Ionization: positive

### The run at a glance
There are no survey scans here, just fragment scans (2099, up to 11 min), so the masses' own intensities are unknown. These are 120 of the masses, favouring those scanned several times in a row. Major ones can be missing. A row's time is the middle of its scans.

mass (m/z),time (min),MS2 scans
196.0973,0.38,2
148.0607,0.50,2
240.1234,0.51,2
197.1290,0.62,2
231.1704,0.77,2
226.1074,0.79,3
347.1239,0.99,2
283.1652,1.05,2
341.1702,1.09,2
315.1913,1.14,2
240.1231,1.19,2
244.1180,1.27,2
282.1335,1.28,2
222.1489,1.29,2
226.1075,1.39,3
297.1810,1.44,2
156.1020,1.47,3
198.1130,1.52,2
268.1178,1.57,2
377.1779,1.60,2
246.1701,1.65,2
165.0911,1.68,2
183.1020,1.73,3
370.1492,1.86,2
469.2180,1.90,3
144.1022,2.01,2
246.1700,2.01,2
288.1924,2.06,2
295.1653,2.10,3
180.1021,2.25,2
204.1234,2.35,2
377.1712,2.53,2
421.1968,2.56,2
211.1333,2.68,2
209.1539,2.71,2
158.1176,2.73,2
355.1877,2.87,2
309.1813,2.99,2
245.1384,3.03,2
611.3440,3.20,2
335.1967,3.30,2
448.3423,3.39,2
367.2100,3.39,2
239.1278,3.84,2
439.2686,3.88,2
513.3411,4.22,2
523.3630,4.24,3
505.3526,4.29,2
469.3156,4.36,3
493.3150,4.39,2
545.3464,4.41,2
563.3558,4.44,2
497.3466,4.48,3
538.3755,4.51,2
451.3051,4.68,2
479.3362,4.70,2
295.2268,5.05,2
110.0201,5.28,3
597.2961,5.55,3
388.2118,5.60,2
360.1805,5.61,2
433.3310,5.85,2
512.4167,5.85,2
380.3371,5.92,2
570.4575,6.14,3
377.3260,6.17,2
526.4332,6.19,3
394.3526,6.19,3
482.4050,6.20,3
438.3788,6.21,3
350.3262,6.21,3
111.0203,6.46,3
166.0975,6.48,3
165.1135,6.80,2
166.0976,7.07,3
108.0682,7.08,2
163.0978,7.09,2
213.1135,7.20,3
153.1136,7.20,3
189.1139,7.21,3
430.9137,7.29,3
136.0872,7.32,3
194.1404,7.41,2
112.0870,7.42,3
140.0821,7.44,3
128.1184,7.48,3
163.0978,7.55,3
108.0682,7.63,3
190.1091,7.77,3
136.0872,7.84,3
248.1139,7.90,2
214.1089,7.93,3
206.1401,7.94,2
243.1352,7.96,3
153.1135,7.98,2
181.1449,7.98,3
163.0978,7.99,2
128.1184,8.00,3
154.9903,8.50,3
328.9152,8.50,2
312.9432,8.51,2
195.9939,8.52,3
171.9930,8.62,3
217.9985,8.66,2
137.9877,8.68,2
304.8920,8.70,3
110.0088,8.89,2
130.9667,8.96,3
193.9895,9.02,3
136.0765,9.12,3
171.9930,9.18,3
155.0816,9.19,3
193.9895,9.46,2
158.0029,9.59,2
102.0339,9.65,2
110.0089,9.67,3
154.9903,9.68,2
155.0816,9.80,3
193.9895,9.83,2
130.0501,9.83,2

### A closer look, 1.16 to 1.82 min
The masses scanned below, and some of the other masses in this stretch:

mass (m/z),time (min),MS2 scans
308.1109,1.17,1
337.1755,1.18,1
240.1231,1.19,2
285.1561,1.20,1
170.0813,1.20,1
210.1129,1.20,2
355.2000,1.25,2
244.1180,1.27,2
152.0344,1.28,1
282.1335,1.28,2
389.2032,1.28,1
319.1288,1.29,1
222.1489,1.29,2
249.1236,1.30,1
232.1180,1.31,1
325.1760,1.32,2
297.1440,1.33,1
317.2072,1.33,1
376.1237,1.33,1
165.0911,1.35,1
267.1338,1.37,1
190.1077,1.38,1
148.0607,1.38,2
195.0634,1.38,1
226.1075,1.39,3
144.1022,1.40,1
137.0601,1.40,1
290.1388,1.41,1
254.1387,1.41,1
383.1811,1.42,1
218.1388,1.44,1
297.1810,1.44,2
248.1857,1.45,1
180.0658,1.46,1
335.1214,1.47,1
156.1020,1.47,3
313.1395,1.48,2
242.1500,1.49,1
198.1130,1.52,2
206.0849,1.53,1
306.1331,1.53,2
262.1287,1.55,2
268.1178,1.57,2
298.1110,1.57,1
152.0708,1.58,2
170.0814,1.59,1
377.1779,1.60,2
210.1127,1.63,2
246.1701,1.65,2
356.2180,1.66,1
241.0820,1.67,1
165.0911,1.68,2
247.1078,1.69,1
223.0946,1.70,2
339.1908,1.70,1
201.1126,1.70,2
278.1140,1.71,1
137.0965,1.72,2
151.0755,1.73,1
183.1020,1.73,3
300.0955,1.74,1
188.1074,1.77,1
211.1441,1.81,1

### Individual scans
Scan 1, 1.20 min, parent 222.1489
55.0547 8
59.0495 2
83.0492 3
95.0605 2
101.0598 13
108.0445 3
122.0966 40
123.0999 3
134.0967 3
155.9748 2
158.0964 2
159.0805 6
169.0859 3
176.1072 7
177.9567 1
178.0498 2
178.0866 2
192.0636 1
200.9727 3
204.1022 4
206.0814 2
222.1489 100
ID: The ion is C13H20NO2+. (p = 0.99).
Assigned peaks: 222.1489 C13H20NO2+ (precursor) | 178.0866 C10H12NO2+ loss of C3H8 | 176.1072 C11H14NO+ loss of C2H6O | 159.0805 C11H11O+ | 158.0964 C11H12N+ | 134.0967 C9H12N+ loss of C4H8O2 | 122.0966 C8H12N+ | 108.0445 C6H6NO+ | 101.0598 C5H9O2+ | 83.0492 C5H7O+ | 59.0495 C3H7O+ | 55.0547 C4H7+

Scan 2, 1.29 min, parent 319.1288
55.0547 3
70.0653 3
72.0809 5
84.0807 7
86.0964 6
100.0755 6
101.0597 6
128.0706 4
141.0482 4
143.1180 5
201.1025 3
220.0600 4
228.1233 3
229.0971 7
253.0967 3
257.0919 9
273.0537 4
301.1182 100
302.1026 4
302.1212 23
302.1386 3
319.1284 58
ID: Best ion formula, uncertain: C16H19N2O5+. (p = 0.81).
Candidates for C16H18N2O5 [M+H]+, with the chance of each: OCc1cc2c([nH]c3ccccc32)c(C(O)C(O)C(O)CO)n1: 0.09 | 1-(1H-perimidin-2-yl)pentane-1,2,3,4,5-pentol, OCC(O)C(O)C(O)C(O)C1=Nc2cccc3cccc(c23)N1: 0.05 | other: 0.86
Assigned peaks: 319.1284 C16H19N2O5+ (precursor) | 302.1026 C16H16NO5+ loss of NH3 | 301.1182 C16H17N2O4+ loss of H2O | 257.0919 C14H13N2O3+ loss of C2H6O2 | 229.0971 C13H13N2O2+ loss of C3H6O3 | 220.0600 C11H10NO4+ loss of C5H9NO | 101.0597 C5H9O2+ | 100.0755 C5H10NO+ | 86.0964 C5H12N+ | 84.0807 C5H10N+ | 72.0809 C4H10N+

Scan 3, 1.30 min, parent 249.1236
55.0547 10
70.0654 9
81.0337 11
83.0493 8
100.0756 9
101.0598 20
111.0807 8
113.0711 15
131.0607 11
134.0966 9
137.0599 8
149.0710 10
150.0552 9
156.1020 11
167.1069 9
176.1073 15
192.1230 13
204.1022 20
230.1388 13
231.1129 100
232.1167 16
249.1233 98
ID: The ion is C13H17N2O3+. (p = 0.99).
Assigned peaks: 249.1233 C13H17N2O3+ (precursor) | 231.1129 C13H15N2O2+ loss of H2O | 204.1022 C12H14NO2+ loss of CH3NO | 176.1073 C11H14NO+ loss of C2H3NO2 | 167.1069 C10H15O2+ loss of C3H2N2O | 156.1020 C8H14NO2+ loss of C5H3NO | 150.0552 C8H8NO2+ loss of C5H9NO | 149.0710 C8H9N2O+ | 137.0599 C8H9O2+ | 134.0966 C9H12N+ | 131.0607 C8H7N2+ | 113.0711 C5H9N2O+ | 111.0807 C7H11O+ | 101.0598 C5H9O2+ | 100.0756 C5H10NO+ | 83.0493 C5H7O+ | 81.0337 C5H5O+ | 70.0654 C4H8N+ | 55.0547 C4H7+

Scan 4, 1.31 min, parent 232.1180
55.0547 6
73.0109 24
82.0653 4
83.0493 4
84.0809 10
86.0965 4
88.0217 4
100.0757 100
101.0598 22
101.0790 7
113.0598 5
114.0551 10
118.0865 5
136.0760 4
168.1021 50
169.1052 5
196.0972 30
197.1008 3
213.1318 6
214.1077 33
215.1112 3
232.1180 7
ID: The ion is C10H18NO5+. (p = 1.00).
Assigned peaks: 232.1180 C10H18NO5+ (precursor) | 214.1077 C10H16NO4+ loss of H2O | 196.0972 C10H14NO3+ loss of 2 H2O | 168.1021 C9H14NO2+ loss of CH2O2 + H2O | 118.0865 C5H12NO2+ | 114.0551 C5H8NO2+ | 113.0598 C6H9O2+ | 101.0598 C5H9O2+ | 100.0757 C5H10NO+ | 86.0965 C5H12N+ | 84.0809 C5H10N+ | 82.0653 C5H8N+ | 55.0547 C4H7+

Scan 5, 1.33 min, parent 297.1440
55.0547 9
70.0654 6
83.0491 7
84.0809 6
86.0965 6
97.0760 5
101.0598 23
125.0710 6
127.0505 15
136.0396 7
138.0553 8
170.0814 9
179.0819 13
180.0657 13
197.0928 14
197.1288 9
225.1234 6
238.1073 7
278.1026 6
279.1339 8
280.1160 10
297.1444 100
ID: Best ion formula, uncertain: C14H21N2O5+. (p = 0.83).
Assigned peaks: 297.1444 C14H21N2O5+ (precursor) | 279.1339 C14H19N2O4+ loss of H2O | 238.1073 C12H16NO4+ loss of C2H5NO | 225.1234 C11H17N2O3+ loss of C3H4O2 | 197.1288 C10H17N2O2+ | 197.0928 C9H13N2O3+ | 180.0657 C9H10NO3+ | 179.0819 C9H11N2O2+ | 170.0814 C8H12NO3+ | 138.0553 C7H8NO2+ | 136.0396 C7H6NO2+ | 127.0505 C5H7N2O2+ | 125.0710 C6H9N2O+ | 101.0598 C5H9O2+ | 97.0760 C5H9N2+ | 86.0965 C5H12N+ | 84.0809 C5H10N+ | 83.0491 C5H7O+ | 70.0654 C4H8N+ | 55.0547 C4H7+

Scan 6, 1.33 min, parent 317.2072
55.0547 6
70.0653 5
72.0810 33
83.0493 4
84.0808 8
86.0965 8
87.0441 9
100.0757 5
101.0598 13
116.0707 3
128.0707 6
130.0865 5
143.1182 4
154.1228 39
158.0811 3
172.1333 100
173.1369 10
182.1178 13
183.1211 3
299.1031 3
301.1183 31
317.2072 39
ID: Ion C15H29N2O5+, likely [M+H]+ of C15H28N2O5; structure open. (p = 0.94). Likely class: Carboxylic acids and derivatives.
Candidates for C15H28N2O5 [M+H]+, with the chance of each: CCC(O)CC(=O)NC(C(=O)NC(C(=O)O)C(C)C)C(C)C (in silico): 0.12 | other: 0.88
Assigned peaks: 317.2072 C15H29N2O5+ (precursor) | 182.1178 C10H16NO2+ | 172.1333 C9H18NO2+ | 154.1228 C9H16NO+ | 143.1182 C7H15N2O+ | 130.0865 C6H12NO2+ | 128.0707 C6H10NO2+ | 101.0598 C5H9O2+ | 100.0757 C5H10NO+ | 87.0441 C4H7O2+ | 86.0965 C5H12N+ | 84.0808 C5H10N+ | 72.0810 C4H10N+ | 70.0653 C4H8N+ | 55.0547 C4H7+

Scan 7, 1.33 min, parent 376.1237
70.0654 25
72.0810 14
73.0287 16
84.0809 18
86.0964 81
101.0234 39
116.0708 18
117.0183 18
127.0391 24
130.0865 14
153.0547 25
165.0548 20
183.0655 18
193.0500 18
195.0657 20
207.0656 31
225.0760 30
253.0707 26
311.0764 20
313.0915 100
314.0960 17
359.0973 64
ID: The ion is C15H22NO10+. (p = 0.93).
Assigned peaks: 359.0973 C15H19O10+ loss of NH3 | 313.0915 C14H17O8+ loss of CH5NO2 | 311.0764 C14H15O8+ | 253.0707 C12H13O6+ | 225.0760 C11H13O5+ | 207.0656 C11H11O4+ | 195.0657 C10H11O4+ | 193.0500 C10H9O4+ | 183.0655 C9H11O4+ | 165.0548 C9H9O3+ | 153.0547 C8H9O3+ | 127.0391 C6H7O3+ | 117.0183 C4H5O4+ | 101.0234 C4H5O3+ | 73.0287 C3H5O2+

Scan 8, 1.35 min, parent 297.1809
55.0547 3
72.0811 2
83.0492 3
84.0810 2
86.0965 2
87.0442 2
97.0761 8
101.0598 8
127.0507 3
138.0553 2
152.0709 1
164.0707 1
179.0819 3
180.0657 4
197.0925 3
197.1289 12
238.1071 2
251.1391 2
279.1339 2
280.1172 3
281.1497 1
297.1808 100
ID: Ion C15H25N2O4+, likely [M+H]+ of C15H24N2O4; structure open. (p = 0.78).
Assigned peaks: 297.1808 C15H25N2O4+ (precursor) | 281.1497 C14H21N2O4+ loss of CH4 | 251.1391 C13H19N2O3+ loss of C2H6O | 238.1071 C12H16NO4+ loss of C3H9N | 197.1289 C10H17N2O2+ | 197.0925 C9H13N2O3+ | 180.0657 C9H10NO3+ | 179.0819 C9H11N2O2+ | 164.0707 C9H10NO2+ | 152.0709 C8H10NO2+ | 138.0553 C7H8NO2+ | 127.0507 C5H7N2O2+ | 101.0598 C5H9O2+ | 97.0761 C5H9N2+ | 87.0442 C4H7O2+ | 86.0965 C5H12N+ | 84.0810 C5H10N+ | 83.0492 C5H7O+ | 72.0811 C4H10N+ | 55.0547 C4H7+

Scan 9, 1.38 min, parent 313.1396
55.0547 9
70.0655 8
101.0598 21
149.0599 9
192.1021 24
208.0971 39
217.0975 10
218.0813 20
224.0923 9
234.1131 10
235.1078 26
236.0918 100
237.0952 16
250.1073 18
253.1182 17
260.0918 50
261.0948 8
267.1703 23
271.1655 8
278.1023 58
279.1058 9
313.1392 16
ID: Ion C14H21N2O6+, likely [M+H]+ of C14H20N2O6; structure open. (p = 0.83).
Assigned peaks: 313.1392 C14H21N2O6+ (precursor) | 278.1023 C14H16NO5+ loss of H2O + NH3 | 260.0918 C14H14NO4+ loss of 2 H2O + NH3 | 253.1182 C12H17N2O4+ loss of C2H4O2 | 250.1073 C13H16NO4+ loss of CH5NO2 | 236.0918 C12H14NO4+ loss of C2H7NO2 | 235.1078 C12H15N2O3+ loss of C2H6O3 | 234.1131 C13H16NO3+ loss of CH5NO3 | 224.0923 C11H14NO4+ loss of C3H7NO2 | 218.0813 C12H12NO3+ | 217.0975 C12H13N2O2+ | 208.0971 C11H14NO3+ | 192.1021 C11H14NO2+ | 149.0599 C9H9O2+ | 101.0598 C5H9O2+ | 70.0655 C4H8N+ | 55.0547 C4H7+

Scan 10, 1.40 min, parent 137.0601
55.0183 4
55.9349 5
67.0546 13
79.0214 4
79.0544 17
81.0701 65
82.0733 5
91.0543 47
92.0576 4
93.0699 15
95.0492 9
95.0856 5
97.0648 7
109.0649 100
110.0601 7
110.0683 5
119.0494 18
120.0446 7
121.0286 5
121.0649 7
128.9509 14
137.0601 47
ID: The ion is C8H9O2+. (p = 1.00).
Assigned peaks: 137.0601 C8H9O2+ (precursor) | 121.0286 C7H5O2+ loss of CH4 | 119.0494 C8H7O+ loss of H2O | 109.0649 C7H9O+ loss of CO | 95.0492 C6H7O+ loss of C2H2O | 93.0699 C7H9+ loss of CO2 | 91.0543 C7H7+ loss of CH2O2 | 81.0701 C6H9+ loss of C2O2 | 79.0544 C6H7+ loss of C2H2O2 | 67.0546 C5H7+ loss of C3H2O2

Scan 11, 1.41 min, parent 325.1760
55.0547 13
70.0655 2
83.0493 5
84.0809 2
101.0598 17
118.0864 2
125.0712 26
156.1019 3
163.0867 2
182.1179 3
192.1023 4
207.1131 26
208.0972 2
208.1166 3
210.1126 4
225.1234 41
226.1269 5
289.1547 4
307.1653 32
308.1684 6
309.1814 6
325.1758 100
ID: Best ion formula, uncertain: C16H25N2O5+. (p = 0.80).
Assigned peaks: 325.1758 C16H25N2O5+ (precursor) | 307.1653 C16H23N2O4+ loss of H2O | 289.1547 C16H21N2O3+ loss of 2 H2O | 225.1234 C11H17N2O3+ | 210.1126 C11H16NO3+ | 208.0972 C11H14NO3+ | 207.1131 C11H15N2O2+ | 192.1023 C11H14NO2+ | 182.1179 C10H16NO2+ | 163.0867 C9H11N2O+ | 156.1019 C8H14NO2+ | 125.0712 C6H9N2O+ | 118.0864 C5H12NO2+ | 101.0598 C5H9O2+ | 84.0809 C5H10N+ | 83.0493 C5H7O+ | 70.0655 C4H8N+ | 55.0547 C4H7+

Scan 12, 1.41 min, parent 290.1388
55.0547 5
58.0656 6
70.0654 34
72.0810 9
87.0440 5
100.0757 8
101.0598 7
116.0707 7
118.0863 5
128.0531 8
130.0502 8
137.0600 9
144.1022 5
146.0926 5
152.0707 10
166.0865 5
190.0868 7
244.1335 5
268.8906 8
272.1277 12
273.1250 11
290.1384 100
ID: The ion is C16H20NO4+. (p = 0.99).
Candidates for C16H19NO4 [M+H]+, with the chance of each: Pseudolycorine, COc1cc2c(cc1O)C1C(O)C(O)C=C3CCN(C2)C31: 0.07 | COc1cc(CNCCc2ccc(O)c(O)c2)ccc1O: 0.03 | other: 0.90
Assigned peaks: 290.1384 C16H20NO4+ (precursor) | 272.1277 C16H18NO3+ loss of H2O | 244.1335 C15H18NO2+ loss of CH2O2 | 190.0868 C11H12NO2+ | 166.0865 C9H12NO2+ | 152.0707 C8H10NO2+ | 144.1022 C7H14NO2+ | 137.0600 C8H9O2+ | 130.0502 C5H8NO3+ | 118.0863 C5H12NO2+ | 116.0707 C5H10NO2+ | 101.0598 C5H9O2+ | 100.0757 C5H10NO+ | 87.0440 C4H7O2+ | 72.0810 C4H10N+ | 70.0654 C4H8N+ | 58.0656 C3H8N+ | 55.0547 C4H7+

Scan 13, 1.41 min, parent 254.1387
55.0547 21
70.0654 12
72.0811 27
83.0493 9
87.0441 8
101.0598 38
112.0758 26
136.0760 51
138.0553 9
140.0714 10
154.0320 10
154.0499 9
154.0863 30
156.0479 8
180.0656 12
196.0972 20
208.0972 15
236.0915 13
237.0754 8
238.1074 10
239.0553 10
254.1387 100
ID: The ion is C13H20NO4+. (p = 0.93).
Assigned peaks: 254.1387 C13H20NO4+ (precursor) | 238.1074 C12H16NO4+ loss of CH4 | 208.0972 C11H14NO3+ loss of C2H6O | 196.0972 C10H14NO3+ loss of C3H6O | 180.0656 C9H10NO3+ loss of C4H10O | 154.0863 C8H12NO2+ | 154.0499 C7H8NO3+ | 140.0714 C7H10NO2+ | 138.0553 C7H8NO2+ | 136.0760 C8H10NO+ | 112.0758 C6H10NO+ | 101.0598 C5H9O2+ | 87.0441 C4H7O2+ | 83.0493 C5H7O+ | 72.0811 C4H10N+ | 70.0654 C4H8N+ | 55.0547 C4H7+

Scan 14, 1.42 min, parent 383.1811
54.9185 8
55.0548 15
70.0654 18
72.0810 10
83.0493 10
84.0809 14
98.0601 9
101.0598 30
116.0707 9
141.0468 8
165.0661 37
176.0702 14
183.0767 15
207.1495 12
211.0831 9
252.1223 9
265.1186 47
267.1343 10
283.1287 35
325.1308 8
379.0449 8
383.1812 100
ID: Formula candidates: C18H27N2O7+ 0.55. If C18H27N2O7+: assigned ions: 283.1287 C13H19N2O5+, 267.1343 C13H19N2O4+, 265.1186 C13H17N2O4+, 252.1223 C13H18NO4+, 207.1495 C12H19N2O+, 183.0767 C8H11N2O3+, 176.0702 C10H10NO2+, 165.0661 C8H9N2O2+, 116.0707 C5H10NO2+, 101.0598 C5H9O2+, 98.0601 C5H8NO+, 84.0809 C5H10N+, 83.0493 C5H7O+, 72.0810 C4H10N+, 70.0654 C4H8N+, 55.0548 C4H7+. Mass differences fit C6H8O6 to 207.1495.

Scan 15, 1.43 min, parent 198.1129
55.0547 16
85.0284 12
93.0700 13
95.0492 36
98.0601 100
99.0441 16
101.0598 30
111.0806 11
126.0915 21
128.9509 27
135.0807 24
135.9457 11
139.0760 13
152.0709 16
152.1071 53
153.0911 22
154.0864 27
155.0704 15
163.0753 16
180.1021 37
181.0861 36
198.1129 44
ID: The ion is C10H16NO3+. (p = 0.97).
Assigned peaks: 198.1129 C10H16NO3+ (precursor) | 181.0861 C10H13O3+ loss of NH3 | 180.1021 C10H14NO2+ loss of H2O | 163.0753 C10H11O2+ loss of H2O + NH3 | 155.0704 C8H11O3+ loss of C2H5N | 154.0864 C8H12NO2+ loss of C2H4O | 153.0911 C9H13O2+ loss of CH3NO | 152.1071 C9H14NO+ loss of CH2O2 | 152.0709 C8H10NO2+ loss of C2H6O | 139.0760 C8H11O2+ loss of C2H5NO | 135.0807 C9H11O+ loss of CH5NO2 | 126.0915 C7H12NO+ loss of C3H4O2 | 111.0806 C7H11O+ loss of C3H5NO2 | 101.0598 C5H9O2+ loss of C5H7NO | 99.0441 C5H7O2+ loss of C5H9NO | 98.0601 C5H8NO+ | 95.0492 C6H7O+ | 93.0700 C7H9+ | 85.0284 C4H5O2+ | 55.0547 C4H7+

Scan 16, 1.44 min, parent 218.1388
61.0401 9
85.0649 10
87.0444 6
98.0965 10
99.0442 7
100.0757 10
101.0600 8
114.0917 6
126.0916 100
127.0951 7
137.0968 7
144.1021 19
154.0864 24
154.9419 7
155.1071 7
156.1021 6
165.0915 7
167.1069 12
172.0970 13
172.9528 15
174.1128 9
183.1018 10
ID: The ion is C10H20NO4+. (p = 1.00).
Assigned peaks: 183.1018 C10H15O3+ loss of H2O + NH3 | 174.1128 C8H16NO3+ loss of C2H4O | 172.0970 C8H14NO3+ loss of C2H6O | 165.0915 C10H13O2+ loss of 2 H2O + NH3 | 156.1021 C8H14NO2+ loss of C2H6O2 | 155.1071 C9H15O2+ loss of CH5NO2 | 154.0864 C8H12NO2+ | 144.1021 C7H14NO2+ loss of C3H6O2 | 137.0968 C9H13O+ | 126.0916 C7H12NO+ loss of C3H8O3 | 114.0917 C6H12NO+ | 101.0600 C5H9O2+ | 100.0757 C5H10NO+ | 99.0442 C5H7O2+ | 98.0965 C6H12N+ | 87.0444 C4H7O2+ | 85.0649 C5H9O+

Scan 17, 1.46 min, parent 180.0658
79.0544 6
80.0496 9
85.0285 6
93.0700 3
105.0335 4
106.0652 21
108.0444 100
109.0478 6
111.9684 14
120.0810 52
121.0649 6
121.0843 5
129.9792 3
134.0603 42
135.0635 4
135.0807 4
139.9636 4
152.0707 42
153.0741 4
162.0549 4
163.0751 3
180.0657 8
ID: The ion is C9H10NO3+. (p = 0.99).
Assigned peaks: 180.0657 C9H10NO3+ (precursor) | 152.0707 C8H10NO2+ loss of CO | 134.0603 C8H8NO+ loss of CH2O2 | 121.0649 C8H9O+ loss of CHNO2 | 108.0444 C6H6NO+ loss of C3H4O2 | 106.0652 C7H8N+ loss of C2H2O3 | 85.0285 C4H5O2+ loss of C5H5NO | 80.0496 C5H6N+ | 79.0544 C6H7+

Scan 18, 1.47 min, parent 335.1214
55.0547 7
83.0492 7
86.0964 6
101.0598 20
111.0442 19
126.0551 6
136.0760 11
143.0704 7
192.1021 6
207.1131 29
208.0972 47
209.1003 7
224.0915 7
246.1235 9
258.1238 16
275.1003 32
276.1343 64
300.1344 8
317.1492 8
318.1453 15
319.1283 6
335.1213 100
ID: Elutes with scan 9, and the two masses fit one molecule, C14H20N2O6, as [M+H]+ there and [M+Na]+ here. From this scan alone: Mass differences fit C2H4O2 to 275.1003. Fragments with one fitting formula: 143.0704 C7H11O3+, 136.0760 C8H10NO+, 126.0551 C6H8NO2+, 111.0442 C6H7O2+, 101.0598 C5H9O2+, 86.0964 C5H12N+, 83.0492 C5H7O+, 55.0547 C4H7+. Possible markers: 136.0760 (tyrosine immonium).

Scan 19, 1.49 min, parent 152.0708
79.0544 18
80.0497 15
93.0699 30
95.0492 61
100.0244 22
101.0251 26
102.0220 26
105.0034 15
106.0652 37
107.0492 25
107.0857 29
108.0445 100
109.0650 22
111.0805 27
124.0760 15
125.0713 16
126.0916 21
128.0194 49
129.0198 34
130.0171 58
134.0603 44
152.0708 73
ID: The ion is C8H10NO2+. May be an in-source fragment. (p = 0.94).
Assigned peaks: 152.0708 C8H10NO2+ (precursor) | 134.0603 C8H8NO+ loss of H2O | 124.0760 C7H10NO+ loss of CO | 109.0650 C7H9O+ loss of HNCO | 108.0445 C6H6NO+ loss of C2H4O | 107.0492 C7H7O+ loss of CH3NO | 106.0652 C7H8N+ loss of CH2O2 | 95.0492 C6H7O+ loss of C2H3NO | 93.0699 C7H9+ loss of CHNO2 | 80.0497 C5H6N+ loss of C3H4O2 | 79.0544 C6H7+ loss of C2H3NO2

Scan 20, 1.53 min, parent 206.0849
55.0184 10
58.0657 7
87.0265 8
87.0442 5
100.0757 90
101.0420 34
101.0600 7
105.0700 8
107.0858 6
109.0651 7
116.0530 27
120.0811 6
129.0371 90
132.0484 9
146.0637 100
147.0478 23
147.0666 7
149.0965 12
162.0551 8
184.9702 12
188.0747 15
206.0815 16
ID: Ion C8H16NO3S+, likely [M+H]+ of C8H15NO3S; structure open. (p = 0.89). Likely class: Carboxylic acids and derivatives.
Candidates for C8H15NO3S [M+H]+, with the chance of each: 3-[(2R)-2-acetamidopropyl]sulfanylpropanoic acid, CC(=O)NC(C)CSCCC(=O)O: 0.12 | 3-(3-acetamidopropylsulfanyl)propanoic acid, CC(=O)NCCCSCCC(=O)O: 0.08 | other: 0.80
Assigned peaks: 188.0747 C8H14NO2S+ loss of H2O | 147.0478 C6H11O2S+ loss of C2H5NO | 146.0637 C6H12NOS+ loss of C2H4O2 | 132.0484 C5H10NOS+ loss of C3H6O2 | 129.0371 C6H9OS+ loss of C2H7NO2 | 120.0811 C8H10N+ | 116.0530 C5H10NS+ loss of C3H6O3 | 109.0651 C7H9O+ | 107.0858 C8H11+ | 105.0700 C8H9+ | 101.0600 C5H9O2+ | 101.0420 C5H9S+ | 100.0757 C5H10NO+ | 87.0442 C4H7O2+ | 87.0265 C4H7S+ | 58.0657 C3H8N+ | 55.0184 C3H3O+

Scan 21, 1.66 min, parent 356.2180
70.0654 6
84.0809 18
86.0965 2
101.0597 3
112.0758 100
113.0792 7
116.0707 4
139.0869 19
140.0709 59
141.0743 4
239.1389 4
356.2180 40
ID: Ion C17H30N3O5+, likely [M+H]+ of C17H29N3O5; structure open. (p = 0.97).
Assigned peaks: 356.2180 C17H30N3O5+ (precursor) | 140.0709 C7H10NO2+ | 139.0869 C7H11N2O+ | 116.0707 C5H10NO2+ | 112.0758 C6H10NO+ | 84.0809 C5H10N+ | 70.0654 C4H8N+

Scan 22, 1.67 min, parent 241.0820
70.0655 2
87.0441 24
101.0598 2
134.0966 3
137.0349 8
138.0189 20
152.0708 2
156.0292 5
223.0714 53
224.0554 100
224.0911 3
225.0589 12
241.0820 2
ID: Ion C10H13N2O5+, likely [M+H]+ of C10H12N2O5; structure open. (p = 0.88).
Assigned peaks: 241.0820 C10H13N2O5+ (precursor) | 224.0554 C10H10NO5+ loss of NH3 | 223.0714 C10H11N2O4+ loss of H2O | 156.0292 C6H6NO4+ loss of C4H7NO | 138.0189 C6H4NO3+ | 137.0349 C6H5N2O2+ | 87.0441 C4H7O2+

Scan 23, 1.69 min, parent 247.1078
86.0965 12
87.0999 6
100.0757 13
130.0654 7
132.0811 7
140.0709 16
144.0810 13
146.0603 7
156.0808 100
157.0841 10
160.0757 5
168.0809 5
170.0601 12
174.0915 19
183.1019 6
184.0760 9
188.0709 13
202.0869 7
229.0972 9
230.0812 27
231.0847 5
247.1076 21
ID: Ion C13H15N2O3+, likely [M+H]+ of C13H14N2O3; structure open. (p = 0.93).
Candidates for C13H14N2O3 [M+H]+, with the chance of each: O=C(O)C1Cc2c([nH]c3ccccc23)C(CO)N1: 0.43 | 2-amino-5-(1H-indol-3-yl)-4-oxopentanoic acid, NC(CC(=O)Cc1c[nH]c2ccccc12)C(=O)O: 0.04 | other: 0.53
Assigned peaks: 247.1076 C13H15N2O3+ (precursor) | 230.0812 C13H12NO3+ loss of NH3 | 229.0972 C13H13N2O2+ loss of H2O | 202.0869 C12H12NO2+ loss of CH3NO | 188.0709 C11H10NO2+ loss of C2H5NO | 184.0760 C12H10NO+ loss of CH5NO2 | 174.0915 C11H12NO+ loss of C2H3NO2 | 170.0601 C11H8NO+ loss of C2H7NO2 | 168.0809 C12H10N+ loss of CH5NO3 | 160.0757 C10H10NO+ loss of C3H5NO2 | 156.0808 C11H10N+ loss of C2H5NO3 | 146.0603 C9H8NO+ | 144.0810 C10H10N+ | 140.0709 C7H10NO2+ | 132.0811 C9H10N+ | 130.0654 C9H8N+ | 100.0757 C5H10NO+

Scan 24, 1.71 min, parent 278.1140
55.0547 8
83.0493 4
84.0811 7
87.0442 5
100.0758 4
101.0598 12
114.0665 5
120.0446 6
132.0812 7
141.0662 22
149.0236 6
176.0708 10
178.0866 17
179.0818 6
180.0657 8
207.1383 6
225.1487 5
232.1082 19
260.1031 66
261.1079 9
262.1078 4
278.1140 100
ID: The ion is C13H16N3O4+. (p = 0.95).
Assigned peaks: 278.1140 C13H16N3O4+ (precursor) | 260.1031 C13H14N3O3+ loss of H2O | 232.1082 C12H14N3O2+ loss of CH2O2 | 180.0657 C9H10NO3+ loss of C4H6N2O | 179.0818 C9H11N2O2+ loss of C4H5NO2 | 178.0866 C10H12NO2+ | 176.0708 C10H10NO2+ | 149.0236 C8H5O3+ | 141.0662 C6H9N2O2+ | 132.0812 C9H10N+ | 120.0446 C7H6NO+ | 114.0665 C4H8N3O+ | 101.0598 C5H9O2+ | 100.0758 C5H10NO+ | 87.0442 C4H7O2+ | 84.0811 C5H10N+ | 83.0493 C5H7O+ | 55.0547 C4H7+

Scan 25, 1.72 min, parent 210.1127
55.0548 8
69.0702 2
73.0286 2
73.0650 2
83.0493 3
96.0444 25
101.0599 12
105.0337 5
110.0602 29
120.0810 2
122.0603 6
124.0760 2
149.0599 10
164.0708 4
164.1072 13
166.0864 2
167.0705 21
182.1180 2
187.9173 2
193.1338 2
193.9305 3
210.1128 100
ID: The ion is C11H16NO3+. (p = 0.93).
Assigned peaks: 210.1128 C11H16NO3+ (precursor) | 182.1180 C10H16NO2+ loss of CO | 167.0705 C9H11O3+ loss of C2H5N | 166.0864 C9H12NO2+ loss of C2H4O | 164.1072 C10H14NO+ loss of CH2O2 | 164.0708 C9H10NO2+ loss of C2H6O | 149.0599 C9H9O2+ loss of C2H7NO | 124.0760 C7H10NO+ loss of C4H6O2 | 122.0603 C7H8NO+ loss of C4H8O2 | 120.0810 C8H10N+ loss of C3H6O3 | 110.0602 C6H8NO+ | 105.0337 C7H5O+ | 101.0599 C5H9O2+ | 96.0444 C5H6NO+ | 83.0493 C5H7O+ | 73.0650 C4H9O+ | 73.0286 C3H5O2+ | 69.0702 C5H9+ | 55.0548 C4H7+

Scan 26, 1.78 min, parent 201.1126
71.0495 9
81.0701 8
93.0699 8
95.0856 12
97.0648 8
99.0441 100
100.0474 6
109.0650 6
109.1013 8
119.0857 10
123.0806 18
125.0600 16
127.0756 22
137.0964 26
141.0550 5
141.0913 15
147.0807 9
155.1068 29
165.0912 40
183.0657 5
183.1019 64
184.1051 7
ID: The ion is C10H17O4+. (p = 1.00).
Assigned peaks: 183.1019 C10H15O3+ loss of H2O | 165.0912 C10H13O2+ loss of 2 H2O | 155.1068 C9H15O2+ loss of CH2O2 | 147.0807 C10H11O+ loss of 3 H2O | 141.0913 C8H13O2+ loss of C2H4O2 | 141.0550 C7H9O3+ loss of C3H8O | 137.0964 C9H13O+ loss of CH2O2 + H2O | 127.0756 C7H11O2+ loss of C3H6O2 | 125.0600 C7H9O2+ loss of C3H8O2 | 123.0806 C8H11O+ loss of C2H6O3 | 119.0857 C9H11+ | 109.1013 C8H13+ loss of C2H4O4 | 109.0650 C7H9O+ loss of C3H8O3 | 99.0441 C5H7O2+ | 97.0648 C6H9O+ | 95.0856 C7H11+ | 93.0699 C7H9+ | 81.0701 C6H9+ | 71.0495 C4H7O+

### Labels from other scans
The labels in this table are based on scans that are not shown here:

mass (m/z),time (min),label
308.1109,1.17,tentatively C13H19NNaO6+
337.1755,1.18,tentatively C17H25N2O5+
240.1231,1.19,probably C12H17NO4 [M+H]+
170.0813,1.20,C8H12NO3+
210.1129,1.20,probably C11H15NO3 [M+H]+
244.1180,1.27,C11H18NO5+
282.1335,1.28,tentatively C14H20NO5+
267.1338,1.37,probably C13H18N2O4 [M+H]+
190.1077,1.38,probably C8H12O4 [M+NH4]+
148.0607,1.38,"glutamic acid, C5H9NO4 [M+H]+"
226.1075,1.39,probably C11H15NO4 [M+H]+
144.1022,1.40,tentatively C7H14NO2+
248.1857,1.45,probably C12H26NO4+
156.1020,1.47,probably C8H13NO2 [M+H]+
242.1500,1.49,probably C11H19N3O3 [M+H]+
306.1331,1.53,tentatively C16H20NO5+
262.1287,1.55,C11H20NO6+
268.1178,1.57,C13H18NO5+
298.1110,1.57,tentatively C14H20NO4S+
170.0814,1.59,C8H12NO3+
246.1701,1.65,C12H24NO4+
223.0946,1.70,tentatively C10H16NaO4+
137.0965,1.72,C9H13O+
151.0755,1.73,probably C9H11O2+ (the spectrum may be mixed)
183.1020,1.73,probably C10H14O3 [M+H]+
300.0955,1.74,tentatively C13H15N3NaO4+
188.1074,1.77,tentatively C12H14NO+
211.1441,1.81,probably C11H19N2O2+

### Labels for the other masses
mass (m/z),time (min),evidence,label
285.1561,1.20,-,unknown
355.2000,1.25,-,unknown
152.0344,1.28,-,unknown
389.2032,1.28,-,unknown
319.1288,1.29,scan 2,tentatively C16H19N2O5+
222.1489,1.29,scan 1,C13H20NO2+
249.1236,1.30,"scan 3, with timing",probably [M+H-H2O]+ of the molecule that gives 267.1338 (C13H18N2O4)
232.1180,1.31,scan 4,C10H18NO5+
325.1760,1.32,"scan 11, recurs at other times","tentatively C16H25N2O5+ (perhaps background, or a peak's tail)"
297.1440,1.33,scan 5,tentatively C14H21N2O5+
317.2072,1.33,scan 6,probably C15H28N2O5 [M+H]+
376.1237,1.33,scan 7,C15H22NO10+
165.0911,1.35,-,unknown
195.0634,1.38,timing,probably [M+Na]+ of the molecule that gives 190.1077 (C8H12O4)
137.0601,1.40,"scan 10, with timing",probably [M+H-2H2O]+ of the molecule that gives 190.1077 (C8H12O4)
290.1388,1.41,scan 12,C16H20NO4+
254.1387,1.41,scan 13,C13H20NO4+
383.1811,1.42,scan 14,unknown
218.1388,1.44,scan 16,C10H20NO4+
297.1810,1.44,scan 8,probably C15H24N2O4 [M+H]+
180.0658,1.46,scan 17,C9H10NO3+
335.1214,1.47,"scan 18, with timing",probably [M+Na]+ of the molecule that gives 313.1395 (C14H20N2O6)
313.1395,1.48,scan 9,probably C14H20N2O6 [M+H]+
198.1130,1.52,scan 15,C10H16NO3+
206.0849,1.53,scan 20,probably C8H15NO3S [M+H]+
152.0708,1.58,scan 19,C8H10NO2+
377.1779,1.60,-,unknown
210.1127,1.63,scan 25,C11H16NO3+
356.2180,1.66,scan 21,probably C17H29N3O5 [M+H]+
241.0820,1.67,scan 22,probably C10H12N2O5 [M+H]+
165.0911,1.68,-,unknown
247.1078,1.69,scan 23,probably C13H14N2O3 [M+H]+
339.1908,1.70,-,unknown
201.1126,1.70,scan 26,C10H17O4+
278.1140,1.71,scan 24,C13H16N3O4+

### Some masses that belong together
- At 1.37 min, 2 masses probably come from one molecule, C13H18N2O4: 267.1338 [M+H]+ and 249.1236 [M+H-H2O]+.
- At 1.38 min, 3 masses probably come from one molecule, C8H12O4: 190.1077 [M+NH4]+, 195.0634 [M+Na]+ and 137.0601 [M+H-2H2O]+.
- At 1.48 min, 2 masses probably come from one molecule, C14H20N2O6: 313.1395 [M+H]+ and 335.1214 [M+Na]+.